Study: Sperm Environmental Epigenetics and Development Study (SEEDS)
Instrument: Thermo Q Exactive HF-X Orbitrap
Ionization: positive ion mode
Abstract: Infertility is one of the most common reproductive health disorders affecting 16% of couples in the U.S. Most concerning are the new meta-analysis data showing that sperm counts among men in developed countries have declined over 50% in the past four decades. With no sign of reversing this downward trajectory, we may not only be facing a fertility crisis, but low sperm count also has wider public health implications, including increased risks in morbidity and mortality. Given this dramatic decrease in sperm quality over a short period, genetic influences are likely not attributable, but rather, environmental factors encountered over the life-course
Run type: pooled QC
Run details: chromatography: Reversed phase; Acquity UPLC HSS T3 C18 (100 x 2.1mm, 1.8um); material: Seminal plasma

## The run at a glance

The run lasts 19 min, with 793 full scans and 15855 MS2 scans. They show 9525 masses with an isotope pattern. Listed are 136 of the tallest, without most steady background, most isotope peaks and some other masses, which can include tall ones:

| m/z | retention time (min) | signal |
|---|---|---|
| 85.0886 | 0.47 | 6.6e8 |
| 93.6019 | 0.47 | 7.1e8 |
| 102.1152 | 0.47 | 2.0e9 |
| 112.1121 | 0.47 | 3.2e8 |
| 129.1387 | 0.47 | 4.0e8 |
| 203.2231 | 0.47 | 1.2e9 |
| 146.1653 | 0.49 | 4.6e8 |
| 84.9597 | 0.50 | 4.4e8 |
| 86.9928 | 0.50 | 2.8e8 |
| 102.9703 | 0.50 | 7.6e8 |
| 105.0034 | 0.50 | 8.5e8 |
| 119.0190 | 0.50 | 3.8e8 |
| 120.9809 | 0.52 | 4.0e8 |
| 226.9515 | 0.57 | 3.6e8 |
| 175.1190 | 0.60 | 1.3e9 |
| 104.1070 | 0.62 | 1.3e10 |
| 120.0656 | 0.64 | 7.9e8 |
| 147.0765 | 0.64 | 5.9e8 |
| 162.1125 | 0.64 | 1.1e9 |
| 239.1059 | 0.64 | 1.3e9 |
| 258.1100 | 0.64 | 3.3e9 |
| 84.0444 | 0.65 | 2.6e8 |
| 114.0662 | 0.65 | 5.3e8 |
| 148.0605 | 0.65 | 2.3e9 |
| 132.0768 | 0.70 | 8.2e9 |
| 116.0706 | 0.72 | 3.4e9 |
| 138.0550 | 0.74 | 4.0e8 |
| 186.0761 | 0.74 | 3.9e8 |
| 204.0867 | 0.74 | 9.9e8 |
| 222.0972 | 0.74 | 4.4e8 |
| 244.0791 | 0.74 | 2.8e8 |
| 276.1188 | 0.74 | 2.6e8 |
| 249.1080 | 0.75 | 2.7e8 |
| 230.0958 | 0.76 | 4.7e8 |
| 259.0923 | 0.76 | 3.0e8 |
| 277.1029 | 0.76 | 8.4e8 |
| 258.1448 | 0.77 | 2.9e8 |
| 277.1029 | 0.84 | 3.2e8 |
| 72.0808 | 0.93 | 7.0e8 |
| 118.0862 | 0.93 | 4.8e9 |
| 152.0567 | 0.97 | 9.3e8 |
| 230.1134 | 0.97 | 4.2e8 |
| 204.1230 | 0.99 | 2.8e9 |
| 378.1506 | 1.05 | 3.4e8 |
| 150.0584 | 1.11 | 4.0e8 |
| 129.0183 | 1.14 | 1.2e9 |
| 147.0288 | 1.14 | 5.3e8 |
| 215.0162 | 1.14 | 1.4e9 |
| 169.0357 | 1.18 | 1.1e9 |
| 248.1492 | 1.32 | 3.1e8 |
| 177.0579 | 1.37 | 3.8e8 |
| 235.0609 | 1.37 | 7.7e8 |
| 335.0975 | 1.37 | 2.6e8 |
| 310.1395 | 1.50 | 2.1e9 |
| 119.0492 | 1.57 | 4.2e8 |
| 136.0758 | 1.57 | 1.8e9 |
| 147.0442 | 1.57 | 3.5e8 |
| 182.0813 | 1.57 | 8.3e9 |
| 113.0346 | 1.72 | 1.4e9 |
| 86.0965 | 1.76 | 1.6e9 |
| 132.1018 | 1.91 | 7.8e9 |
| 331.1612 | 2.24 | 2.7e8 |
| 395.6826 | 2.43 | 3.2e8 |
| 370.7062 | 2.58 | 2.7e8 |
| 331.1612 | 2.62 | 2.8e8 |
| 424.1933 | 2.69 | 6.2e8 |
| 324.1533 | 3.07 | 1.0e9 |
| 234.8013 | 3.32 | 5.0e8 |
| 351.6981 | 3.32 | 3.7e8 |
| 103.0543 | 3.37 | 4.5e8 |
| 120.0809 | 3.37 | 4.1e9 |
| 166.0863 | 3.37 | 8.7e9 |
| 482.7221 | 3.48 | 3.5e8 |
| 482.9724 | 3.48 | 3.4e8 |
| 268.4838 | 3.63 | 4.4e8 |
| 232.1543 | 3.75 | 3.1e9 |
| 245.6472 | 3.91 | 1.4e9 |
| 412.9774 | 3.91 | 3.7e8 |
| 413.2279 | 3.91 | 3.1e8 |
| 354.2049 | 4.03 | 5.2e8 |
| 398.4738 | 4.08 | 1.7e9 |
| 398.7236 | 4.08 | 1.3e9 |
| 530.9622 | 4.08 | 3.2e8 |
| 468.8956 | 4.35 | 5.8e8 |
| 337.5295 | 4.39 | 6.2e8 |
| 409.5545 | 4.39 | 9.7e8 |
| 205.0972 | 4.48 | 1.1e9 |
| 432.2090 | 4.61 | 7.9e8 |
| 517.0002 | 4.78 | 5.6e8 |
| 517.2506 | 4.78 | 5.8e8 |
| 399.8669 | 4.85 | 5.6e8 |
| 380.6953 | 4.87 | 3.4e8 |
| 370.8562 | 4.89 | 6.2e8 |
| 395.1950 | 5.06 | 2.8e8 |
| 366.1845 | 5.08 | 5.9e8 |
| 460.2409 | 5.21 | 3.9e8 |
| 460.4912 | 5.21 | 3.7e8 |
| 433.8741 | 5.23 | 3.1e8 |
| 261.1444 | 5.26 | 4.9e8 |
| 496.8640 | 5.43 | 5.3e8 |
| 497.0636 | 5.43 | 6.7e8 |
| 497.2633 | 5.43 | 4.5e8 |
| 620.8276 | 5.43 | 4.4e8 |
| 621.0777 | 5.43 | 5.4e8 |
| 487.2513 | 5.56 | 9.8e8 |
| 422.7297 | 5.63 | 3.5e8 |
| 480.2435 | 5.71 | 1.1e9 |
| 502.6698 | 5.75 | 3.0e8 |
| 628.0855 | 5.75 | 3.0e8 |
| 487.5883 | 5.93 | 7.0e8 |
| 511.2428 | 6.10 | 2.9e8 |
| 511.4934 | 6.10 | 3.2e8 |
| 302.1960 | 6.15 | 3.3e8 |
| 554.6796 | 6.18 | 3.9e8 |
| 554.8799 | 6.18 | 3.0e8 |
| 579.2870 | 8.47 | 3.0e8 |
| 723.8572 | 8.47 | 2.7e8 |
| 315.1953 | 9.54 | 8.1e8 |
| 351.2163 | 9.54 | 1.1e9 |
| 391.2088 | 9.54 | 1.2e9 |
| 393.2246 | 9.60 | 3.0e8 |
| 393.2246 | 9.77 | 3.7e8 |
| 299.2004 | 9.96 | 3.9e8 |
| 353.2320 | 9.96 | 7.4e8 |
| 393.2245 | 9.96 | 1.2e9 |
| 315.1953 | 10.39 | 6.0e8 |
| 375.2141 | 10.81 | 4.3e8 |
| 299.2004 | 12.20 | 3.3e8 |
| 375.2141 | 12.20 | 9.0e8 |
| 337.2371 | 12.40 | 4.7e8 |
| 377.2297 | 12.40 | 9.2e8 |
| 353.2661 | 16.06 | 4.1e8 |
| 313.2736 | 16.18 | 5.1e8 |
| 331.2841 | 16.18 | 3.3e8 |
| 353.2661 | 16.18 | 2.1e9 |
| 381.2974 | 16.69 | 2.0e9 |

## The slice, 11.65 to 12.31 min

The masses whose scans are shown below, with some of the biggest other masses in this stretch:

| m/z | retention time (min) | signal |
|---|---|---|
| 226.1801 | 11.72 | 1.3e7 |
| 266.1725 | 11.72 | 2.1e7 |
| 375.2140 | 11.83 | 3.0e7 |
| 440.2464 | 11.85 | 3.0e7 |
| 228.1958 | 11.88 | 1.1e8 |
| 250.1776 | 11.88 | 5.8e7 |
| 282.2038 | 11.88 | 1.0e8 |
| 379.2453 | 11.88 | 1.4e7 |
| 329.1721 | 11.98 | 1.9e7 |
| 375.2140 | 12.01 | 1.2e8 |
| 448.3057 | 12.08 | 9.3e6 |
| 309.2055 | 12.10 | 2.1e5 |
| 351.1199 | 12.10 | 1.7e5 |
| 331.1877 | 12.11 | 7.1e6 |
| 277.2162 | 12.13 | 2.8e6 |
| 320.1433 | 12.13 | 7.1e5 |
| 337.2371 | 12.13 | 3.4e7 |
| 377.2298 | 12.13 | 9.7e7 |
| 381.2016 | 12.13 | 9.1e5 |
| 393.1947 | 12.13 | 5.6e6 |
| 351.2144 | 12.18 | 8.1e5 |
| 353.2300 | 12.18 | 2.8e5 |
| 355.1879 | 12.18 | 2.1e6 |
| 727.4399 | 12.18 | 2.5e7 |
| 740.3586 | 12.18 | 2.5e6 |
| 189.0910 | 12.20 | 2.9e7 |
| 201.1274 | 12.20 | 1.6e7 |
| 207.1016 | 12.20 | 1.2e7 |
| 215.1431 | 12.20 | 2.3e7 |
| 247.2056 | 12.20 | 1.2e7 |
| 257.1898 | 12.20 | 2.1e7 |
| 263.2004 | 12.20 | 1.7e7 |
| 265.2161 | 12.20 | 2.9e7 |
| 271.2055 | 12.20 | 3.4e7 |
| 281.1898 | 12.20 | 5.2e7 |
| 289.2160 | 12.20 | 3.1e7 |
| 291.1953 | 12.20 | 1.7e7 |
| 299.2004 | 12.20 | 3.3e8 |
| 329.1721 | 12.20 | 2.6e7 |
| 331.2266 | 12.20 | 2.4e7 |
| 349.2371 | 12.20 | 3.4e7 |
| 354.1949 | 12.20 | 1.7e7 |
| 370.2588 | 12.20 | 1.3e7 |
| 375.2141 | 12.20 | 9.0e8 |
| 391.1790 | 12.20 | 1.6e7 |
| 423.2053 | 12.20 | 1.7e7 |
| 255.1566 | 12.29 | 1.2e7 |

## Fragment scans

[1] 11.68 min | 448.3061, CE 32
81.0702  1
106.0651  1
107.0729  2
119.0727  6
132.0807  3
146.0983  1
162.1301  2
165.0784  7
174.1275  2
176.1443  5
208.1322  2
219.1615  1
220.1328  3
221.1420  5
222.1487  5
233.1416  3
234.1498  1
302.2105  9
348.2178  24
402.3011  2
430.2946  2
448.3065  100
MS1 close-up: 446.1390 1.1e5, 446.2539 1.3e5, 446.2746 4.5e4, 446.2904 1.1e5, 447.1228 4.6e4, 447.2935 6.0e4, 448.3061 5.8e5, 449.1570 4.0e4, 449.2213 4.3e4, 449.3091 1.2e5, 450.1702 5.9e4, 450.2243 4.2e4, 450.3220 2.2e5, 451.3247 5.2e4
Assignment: Ion formula C26H42NO5+; adduct and structure open.
Peak assignments: 81.0702: C6H9+; 106.0651: C7H8N+; 119.0727: C8H9N+•; 132.0807: C9H10N+; 165.0784: C9H11NO2+•; 174.1275: C12H16N+; 176.1443: C12H18N+; 220.1328: C13H18NO2+; 221.1420: C13H19NO2+•; 222.1487: C13H20NO2+; 233.1416: C14H19NO2+•; 234.1498: C14H20NO2+; 348.2178: C20H30NO4+; 402.3011: C25H40NO3+ (loss of CH2O2); 430.2946: C26H40NO4+ (loss of H2O); 448.3065: C26H42NO5+ (precursor)

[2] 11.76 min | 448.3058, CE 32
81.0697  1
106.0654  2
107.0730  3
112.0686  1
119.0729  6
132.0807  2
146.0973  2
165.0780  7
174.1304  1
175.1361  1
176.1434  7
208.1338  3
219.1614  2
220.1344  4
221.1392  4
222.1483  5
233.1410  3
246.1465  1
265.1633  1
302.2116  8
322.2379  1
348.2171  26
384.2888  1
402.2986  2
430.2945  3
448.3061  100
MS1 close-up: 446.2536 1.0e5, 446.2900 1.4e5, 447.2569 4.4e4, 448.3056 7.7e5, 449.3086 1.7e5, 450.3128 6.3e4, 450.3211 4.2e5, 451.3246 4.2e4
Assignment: Ion formula C26H42NO5+; adduct and structure open.
Peak assignments: 81.0697: C6H9+; 106.0654: C7H8N+; 107.0730: C7H9N+•; 119.0729: C8H9N+•; 132.0807: C9H10N+; 146.0973: C10H12N+; 165.0780: C9H11NO2+•; 176.1434: C12H18N+; 208.1338: C12H18NO2+; 222.1483: C13H20NO2+; 233.1410: C14H19NO2+•; 302.2116: C19H28NO2+; 322.2379: C19H32NO3+; 348.2171: C20H30NO4+; 384.2888: C25H38NO2+ (loss of CH2O2 + H2O); 430.2945: C26H40NO4+ (loss of H2O); 448.3061: C26H42NO5+ (precursor)

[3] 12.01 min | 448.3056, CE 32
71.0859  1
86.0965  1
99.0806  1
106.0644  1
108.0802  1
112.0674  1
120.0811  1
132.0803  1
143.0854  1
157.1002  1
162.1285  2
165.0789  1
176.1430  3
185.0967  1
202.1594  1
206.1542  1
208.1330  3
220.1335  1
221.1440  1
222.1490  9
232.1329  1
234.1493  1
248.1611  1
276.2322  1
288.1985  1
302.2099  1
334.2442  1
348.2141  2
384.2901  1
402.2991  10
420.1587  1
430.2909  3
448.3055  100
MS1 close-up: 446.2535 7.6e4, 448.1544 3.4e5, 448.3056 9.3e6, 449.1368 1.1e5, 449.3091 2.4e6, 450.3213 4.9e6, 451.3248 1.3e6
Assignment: Ion formula C26H42NO5+; adduct and structure open.
Peak assignments: 71.0859: C5H11+; 86.0965: C5H12N+; 99.0806: C6H11O+; 106.0644: C7H8N+; 108.0802: C7H10N+; 120.0811: C8H10N+; 132.0803: C9H10N+; 143.0854: C11H11+; 162.1285: C11H16N+; 176.1430: C12H18N+; 185.0967: C13H13O+; 202.1594: C14H20N+; 206.1542: C13H20NO+; 208.1330: C12H18NO2+; 220.1335: C13H18NO2+; 222.1490: C13H20NO2+; 232.1329: C14H18NO2+; 234.1493: C14H20NO2+; 276.2322: C18H30NO+; 384.2901: C25H38NO2+ (loss of CH2O2 + H2O); 448.3055: C26H42NO5+ (precursor)

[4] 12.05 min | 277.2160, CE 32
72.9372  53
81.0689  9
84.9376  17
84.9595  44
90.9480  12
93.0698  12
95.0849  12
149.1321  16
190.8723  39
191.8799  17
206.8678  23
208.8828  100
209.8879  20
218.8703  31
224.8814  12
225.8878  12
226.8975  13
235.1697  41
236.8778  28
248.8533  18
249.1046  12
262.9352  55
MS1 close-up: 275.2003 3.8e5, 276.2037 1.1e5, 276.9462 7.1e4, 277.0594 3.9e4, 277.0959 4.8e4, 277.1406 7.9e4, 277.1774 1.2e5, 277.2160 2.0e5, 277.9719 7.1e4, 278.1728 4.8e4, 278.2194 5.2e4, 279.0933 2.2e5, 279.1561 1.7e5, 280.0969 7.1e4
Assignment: Ion formula C18H29O2+; adduct and structure open. A better scan would help confirm this. Some main peaks are unassigned, so the spectrum may be mixed. The spectrum may be mixed.

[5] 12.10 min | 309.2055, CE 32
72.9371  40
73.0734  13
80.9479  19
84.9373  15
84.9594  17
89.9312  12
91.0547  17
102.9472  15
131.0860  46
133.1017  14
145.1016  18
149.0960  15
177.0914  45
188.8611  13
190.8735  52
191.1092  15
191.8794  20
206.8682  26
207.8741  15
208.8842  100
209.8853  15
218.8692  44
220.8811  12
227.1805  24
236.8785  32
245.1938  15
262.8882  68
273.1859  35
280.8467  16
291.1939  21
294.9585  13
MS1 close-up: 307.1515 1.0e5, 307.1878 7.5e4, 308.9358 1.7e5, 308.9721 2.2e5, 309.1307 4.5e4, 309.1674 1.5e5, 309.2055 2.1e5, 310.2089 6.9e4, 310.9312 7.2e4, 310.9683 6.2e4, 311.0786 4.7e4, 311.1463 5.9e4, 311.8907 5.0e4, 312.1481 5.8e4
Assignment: By mass alone: 149.0960 C10H13O+, 145.1016 C11H13+, 133.1017 C10H13+, 131.0860 C10H11+, 91.0547 C7H7+. Often a marker: 91.0547 (benzyl or tropylium); isomers are possible. No formula scored well. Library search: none. The spectrum may be mixed.

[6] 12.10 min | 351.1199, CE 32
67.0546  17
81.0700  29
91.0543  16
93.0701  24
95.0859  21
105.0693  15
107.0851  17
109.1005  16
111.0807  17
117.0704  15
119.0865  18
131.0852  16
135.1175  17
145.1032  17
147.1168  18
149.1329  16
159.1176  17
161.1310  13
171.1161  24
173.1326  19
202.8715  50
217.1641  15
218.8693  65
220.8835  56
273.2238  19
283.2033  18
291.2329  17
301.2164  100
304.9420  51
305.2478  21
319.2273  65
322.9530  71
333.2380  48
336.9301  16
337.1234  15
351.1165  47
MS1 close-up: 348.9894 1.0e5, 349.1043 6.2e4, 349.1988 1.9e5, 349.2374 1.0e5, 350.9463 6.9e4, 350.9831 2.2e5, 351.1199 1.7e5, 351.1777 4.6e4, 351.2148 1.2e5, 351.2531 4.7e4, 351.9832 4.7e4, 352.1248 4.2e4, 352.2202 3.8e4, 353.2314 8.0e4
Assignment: By mass alone: 173.1326 C13H17+, 149.1329 C11H17+, 147.1168 C11H15+, 135.1175 C10H15+, 131.0852 C10H11+, 117.0704 C9H9+, 111.0807 C7H11O+, 107.0851 C8H11+, 95.0859 C7H11+, 93.0701 C7H9+, 91.0543 C7H7+, 81.0700 C6H9+, 67.0546 C5H7+. Often a marker: 91.0543 (benzyl or tropylium); isomers are possible. No formula scored well. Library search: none. The spectrum may be mixed.

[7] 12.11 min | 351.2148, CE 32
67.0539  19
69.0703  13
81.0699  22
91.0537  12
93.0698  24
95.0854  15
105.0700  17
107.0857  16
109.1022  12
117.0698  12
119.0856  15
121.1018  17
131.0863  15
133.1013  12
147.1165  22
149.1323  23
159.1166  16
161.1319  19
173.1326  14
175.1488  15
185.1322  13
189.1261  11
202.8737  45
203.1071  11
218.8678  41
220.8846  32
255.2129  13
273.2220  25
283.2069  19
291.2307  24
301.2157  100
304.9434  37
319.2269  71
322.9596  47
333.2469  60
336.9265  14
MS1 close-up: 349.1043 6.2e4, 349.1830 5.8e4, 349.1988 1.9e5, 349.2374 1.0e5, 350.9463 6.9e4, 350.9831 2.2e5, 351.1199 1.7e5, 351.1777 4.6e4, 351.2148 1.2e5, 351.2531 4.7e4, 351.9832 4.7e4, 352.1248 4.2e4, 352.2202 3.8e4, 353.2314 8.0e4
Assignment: By mass alone: 173.1326 C13H17+, 159.1166 C12H15+, 149.1323 C11H17+, 147.1165 C11H15+, 133.1013 C10H13+, 121.1018 C9H13+, 119.0856 C9H11+, 117.0698 C9H9+, 107.0857 C8H11+, 105.0700 C8H9+, 95.0854 C7H11+, 93.0698 C7H9+, 81.0699 C6H9+, 69.0703 C5H9+, 67.0539 C5H7+. No formula scored well. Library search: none. The spectrum may be mixed.

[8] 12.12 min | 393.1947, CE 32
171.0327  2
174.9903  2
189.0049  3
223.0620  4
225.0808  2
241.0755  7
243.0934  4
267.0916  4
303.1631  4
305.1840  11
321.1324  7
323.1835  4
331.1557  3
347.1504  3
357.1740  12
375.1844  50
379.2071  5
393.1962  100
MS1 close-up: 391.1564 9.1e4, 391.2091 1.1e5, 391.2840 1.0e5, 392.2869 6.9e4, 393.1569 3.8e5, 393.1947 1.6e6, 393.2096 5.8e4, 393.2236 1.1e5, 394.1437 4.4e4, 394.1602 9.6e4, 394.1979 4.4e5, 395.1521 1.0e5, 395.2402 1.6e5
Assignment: Mass differences fit H2O to 375.1844, 2 H2O to 357.1740. No formula scored well. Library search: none.

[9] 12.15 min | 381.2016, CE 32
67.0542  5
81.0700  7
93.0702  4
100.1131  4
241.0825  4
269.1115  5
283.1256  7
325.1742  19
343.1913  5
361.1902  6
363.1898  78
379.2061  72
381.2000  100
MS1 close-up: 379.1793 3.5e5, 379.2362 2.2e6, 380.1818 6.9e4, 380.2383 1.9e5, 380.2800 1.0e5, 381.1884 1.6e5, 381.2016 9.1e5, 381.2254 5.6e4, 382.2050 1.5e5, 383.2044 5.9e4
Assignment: By mass alone: 81.0700 C6H9+, 67.0542 C5H7+. No formula scored well. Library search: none.

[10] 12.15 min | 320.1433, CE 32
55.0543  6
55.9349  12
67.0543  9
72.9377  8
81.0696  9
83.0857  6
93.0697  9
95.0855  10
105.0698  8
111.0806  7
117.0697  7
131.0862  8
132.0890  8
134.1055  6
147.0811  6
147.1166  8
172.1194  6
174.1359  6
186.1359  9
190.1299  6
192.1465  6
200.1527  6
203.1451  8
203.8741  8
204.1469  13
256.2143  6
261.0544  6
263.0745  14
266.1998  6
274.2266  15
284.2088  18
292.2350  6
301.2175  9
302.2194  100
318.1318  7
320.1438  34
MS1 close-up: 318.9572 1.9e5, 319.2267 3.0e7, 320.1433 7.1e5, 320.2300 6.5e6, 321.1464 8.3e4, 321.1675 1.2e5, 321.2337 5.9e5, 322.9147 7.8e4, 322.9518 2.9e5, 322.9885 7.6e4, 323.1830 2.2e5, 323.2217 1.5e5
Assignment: By mass alone: 172.1194 C6H14N5O+, 147.1166 C11H15+, 131.0862 C10H11+, 117.0697 C9H9+, 111.0806 C7H11O+, 105.0698 C8H9+, 95.0855 C7H11+, 93.0697 C7H9+, 83.0857 C6H11+, 81.0696 C6H9+, 67.0543 C5H7+, 55.0543 C4H7+. No formula scored well. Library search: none. The spectrum may be mixed.

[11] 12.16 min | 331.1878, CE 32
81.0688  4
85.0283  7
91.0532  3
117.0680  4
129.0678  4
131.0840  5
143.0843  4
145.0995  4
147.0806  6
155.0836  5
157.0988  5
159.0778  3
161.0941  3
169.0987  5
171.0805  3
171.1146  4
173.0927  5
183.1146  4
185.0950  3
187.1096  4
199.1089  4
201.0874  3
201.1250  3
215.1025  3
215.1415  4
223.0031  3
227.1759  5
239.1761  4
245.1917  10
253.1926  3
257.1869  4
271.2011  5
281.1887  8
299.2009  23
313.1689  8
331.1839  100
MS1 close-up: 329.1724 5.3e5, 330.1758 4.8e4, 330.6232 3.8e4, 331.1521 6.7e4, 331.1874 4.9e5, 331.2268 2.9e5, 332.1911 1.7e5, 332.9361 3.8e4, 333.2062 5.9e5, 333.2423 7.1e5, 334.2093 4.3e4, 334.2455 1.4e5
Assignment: Mass differences fit C2H2O3 to 257.1869. By mass alone: 173.0927 C7H13N2O3+, 85.0283 C4H5O2+. No formula scored well. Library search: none.

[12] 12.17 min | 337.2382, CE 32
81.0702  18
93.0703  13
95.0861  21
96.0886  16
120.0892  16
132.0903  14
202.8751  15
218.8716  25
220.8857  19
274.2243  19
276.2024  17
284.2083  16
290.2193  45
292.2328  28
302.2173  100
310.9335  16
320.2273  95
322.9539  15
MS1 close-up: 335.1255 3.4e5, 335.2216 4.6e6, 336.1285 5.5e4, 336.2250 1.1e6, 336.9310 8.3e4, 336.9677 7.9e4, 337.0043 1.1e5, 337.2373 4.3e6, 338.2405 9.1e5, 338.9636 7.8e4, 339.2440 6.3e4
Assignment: By mass alone: 95.0861 C7H11+, 93.0703 C7H9+, 81.0702 C6H9+. No formula scored well. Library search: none.

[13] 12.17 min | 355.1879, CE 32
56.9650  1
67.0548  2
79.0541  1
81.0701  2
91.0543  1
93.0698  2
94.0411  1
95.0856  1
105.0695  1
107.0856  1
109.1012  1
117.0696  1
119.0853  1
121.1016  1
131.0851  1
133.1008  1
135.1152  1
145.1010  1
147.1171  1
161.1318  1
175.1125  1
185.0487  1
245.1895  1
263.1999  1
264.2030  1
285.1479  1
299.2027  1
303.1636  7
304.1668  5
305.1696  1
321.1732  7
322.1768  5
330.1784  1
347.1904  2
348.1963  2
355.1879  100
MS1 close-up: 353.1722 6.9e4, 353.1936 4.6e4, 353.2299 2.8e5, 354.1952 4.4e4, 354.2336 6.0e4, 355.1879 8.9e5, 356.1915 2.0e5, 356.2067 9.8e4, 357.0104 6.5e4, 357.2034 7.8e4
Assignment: Ion formula probably C20H28NaO4+. A better scan would help confirm this.
Peak assignments: 67.0548: C5H7+; 79.0541: C6H7+; 81.0701: C6H9+; 91.0543: C7H7+; 93.0698: C7H9+; 94.0411: C6H6O+•; 95.0856: C7H11+; 105.0695: C8H9+; 107.0856: C8H11+; 109.1012: C8H13+; 117.0696: C9H9+; 119.0853: C9H11+; 121.1016: C9H13+; 131.0851: C10H11+; 133.1008: C10H13+; 145.1010: C11H13+; 147.1171: C11H15+; 161.1318: C12H17+; 175.1125: C12H15O+; 245.1895: C17H25O+; 263.1999: C17H27O2+ (loss of C3HNaO2); 285.1479: C18H21O3+; 304.1668: C18H24O4+•; 355.1879: C20H28NaO4+ (precursor)

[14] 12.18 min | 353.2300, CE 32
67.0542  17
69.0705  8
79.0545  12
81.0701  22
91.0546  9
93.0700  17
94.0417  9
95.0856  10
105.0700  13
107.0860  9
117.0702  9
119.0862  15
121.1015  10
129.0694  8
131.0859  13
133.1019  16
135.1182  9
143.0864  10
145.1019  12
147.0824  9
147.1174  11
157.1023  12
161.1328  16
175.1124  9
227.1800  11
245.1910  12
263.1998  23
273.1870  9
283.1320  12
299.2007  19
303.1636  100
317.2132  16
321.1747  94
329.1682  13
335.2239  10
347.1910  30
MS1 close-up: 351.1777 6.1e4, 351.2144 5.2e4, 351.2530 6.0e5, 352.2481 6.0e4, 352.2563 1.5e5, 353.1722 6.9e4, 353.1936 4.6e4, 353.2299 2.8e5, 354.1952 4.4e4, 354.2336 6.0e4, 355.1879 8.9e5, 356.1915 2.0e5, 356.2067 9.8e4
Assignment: Ion formula probably C18H34NaO5+. A better scan would help confirm this.

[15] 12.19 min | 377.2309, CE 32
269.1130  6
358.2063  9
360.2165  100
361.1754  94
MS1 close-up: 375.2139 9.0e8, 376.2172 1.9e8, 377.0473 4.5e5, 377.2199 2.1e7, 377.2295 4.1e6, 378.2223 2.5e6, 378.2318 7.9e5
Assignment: Ion formula probably C20H34NaO5+. Another ion of the same compound would help confirm this. Some main peaks are unassigned, so the spectrum may be mixed. The spectrum may be mixed.

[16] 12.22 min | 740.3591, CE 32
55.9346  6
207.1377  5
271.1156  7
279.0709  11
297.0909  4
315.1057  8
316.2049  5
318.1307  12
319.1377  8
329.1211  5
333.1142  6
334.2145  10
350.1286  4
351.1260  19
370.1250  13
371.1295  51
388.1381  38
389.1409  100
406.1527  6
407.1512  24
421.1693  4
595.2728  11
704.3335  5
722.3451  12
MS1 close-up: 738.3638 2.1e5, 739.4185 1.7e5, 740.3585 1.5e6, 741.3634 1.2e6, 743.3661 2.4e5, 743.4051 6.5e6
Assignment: C40H47FN7O6+ fits the precursor's mass; [M+H]+ of C40H46FN7O6. Structure not assigned.
Peak assignments: 207.1377: C13H19O2+; 279.0709: C9H9N7O4+•; 297.0909: C21H13O2+; 318.1307: C13H16N7O3+; 350.1286: C23H16N3O+; 351.1260: C19H16FN4O2+; 722.3451: C40H45FN7O5+ (loss of H2O)

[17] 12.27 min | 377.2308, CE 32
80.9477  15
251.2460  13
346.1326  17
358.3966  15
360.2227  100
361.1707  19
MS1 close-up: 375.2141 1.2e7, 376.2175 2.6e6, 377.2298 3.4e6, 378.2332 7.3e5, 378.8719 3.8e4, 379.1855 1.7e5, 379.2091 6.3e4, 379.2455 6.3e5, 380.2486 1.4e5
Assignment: Ion formula C20H34NaO5+; adduct and structure open. A better scan would help confirm this. Some main peaks are unassigned, so the spectrum may be mixed.

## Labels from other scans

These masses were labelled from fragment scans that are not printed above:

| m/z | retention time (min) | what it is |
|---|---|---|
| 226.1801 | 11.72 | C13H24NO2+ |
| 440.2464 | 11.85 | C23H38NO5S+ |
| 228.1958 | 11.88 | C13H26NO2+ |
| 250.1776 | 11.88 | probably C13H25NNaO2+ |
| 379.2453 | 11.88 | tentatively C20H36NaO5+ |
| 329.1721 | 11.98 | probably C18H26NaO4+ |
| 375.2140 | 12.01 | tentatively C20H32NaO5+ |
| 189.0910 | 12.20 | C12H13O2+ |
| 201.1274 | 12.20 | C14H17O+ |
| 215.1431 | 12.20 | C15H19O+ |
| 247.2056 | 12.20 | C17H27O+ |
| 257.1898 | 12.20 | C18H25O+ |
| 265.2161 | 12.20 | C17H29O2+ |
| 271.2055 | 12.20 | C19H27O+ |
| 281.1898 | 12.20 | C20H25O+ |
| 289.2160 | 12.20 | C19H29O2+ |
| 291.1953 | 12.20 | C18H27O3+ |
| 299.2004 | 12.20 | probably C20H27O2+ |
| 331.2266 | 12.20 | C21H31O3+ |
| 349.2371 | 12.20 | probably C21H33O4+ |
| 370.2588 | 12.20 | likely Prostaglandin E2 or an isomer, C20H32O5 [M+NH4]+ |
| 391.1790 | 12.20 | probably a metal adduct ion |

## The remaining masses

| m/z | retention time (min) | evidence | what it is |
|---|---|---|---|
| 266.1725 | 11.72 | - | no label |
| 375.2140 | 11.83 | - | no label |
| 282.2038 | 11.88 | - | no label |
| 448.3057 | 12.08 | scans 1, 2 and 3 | C26H42NO5+ |
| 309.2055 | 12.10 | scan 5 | no label |
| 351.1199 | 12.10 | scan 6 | no label |
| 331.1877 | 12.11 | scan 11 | no label |
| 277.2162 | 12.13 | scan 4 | probably C18H29O2+ (the spectrum may be mixed) |
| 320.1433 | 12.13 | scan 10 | no label |
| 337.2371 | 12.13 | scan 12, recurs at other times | no label (perhaps background, or a peak's tail) |
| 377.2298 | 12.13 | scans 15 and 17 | tentatively C20H34NaO5+ (the spectrum may be mixed) |
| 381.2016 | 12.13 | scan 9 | no label |
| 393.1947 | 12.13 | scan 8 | no label |
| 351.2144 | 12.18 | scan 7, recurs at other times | no label (perhaps background, or a peak's tail) |
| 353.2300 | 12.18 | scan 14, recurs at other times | tentatively C18H34NaO5+ (perhaps background, or a peak's tail) |
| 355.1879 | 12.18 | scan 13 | tentatively C20H28NaO4+ |
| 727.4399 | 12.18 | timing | probably [2M+Na]+ of the molecule that gives 370.2588 (likely Prostaglandin E2 or an isomer) |
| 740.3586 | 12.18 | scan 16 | probably C40H46FN7O6 [M+H]+ |
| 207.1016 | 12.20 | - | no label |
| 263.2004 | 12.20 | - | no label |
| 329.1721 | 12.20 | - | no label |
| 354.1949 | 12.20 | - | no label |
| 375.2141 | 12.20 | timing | probably [M+Na]+ of the molecule that gives 370.2588 (likely Prostaglandin E2 or an isomer) |
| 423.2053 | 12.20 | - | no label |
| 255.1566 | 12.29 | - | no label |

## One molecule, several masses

- At 12.20 min, 3 masses probably come from one molecule, likely Prostaglandin E2 or an isomer (C20H32O5): 370.2588 [M+NH4]+, 375.2141 [M+Na]+ and 727.4399 [2M+Na]+.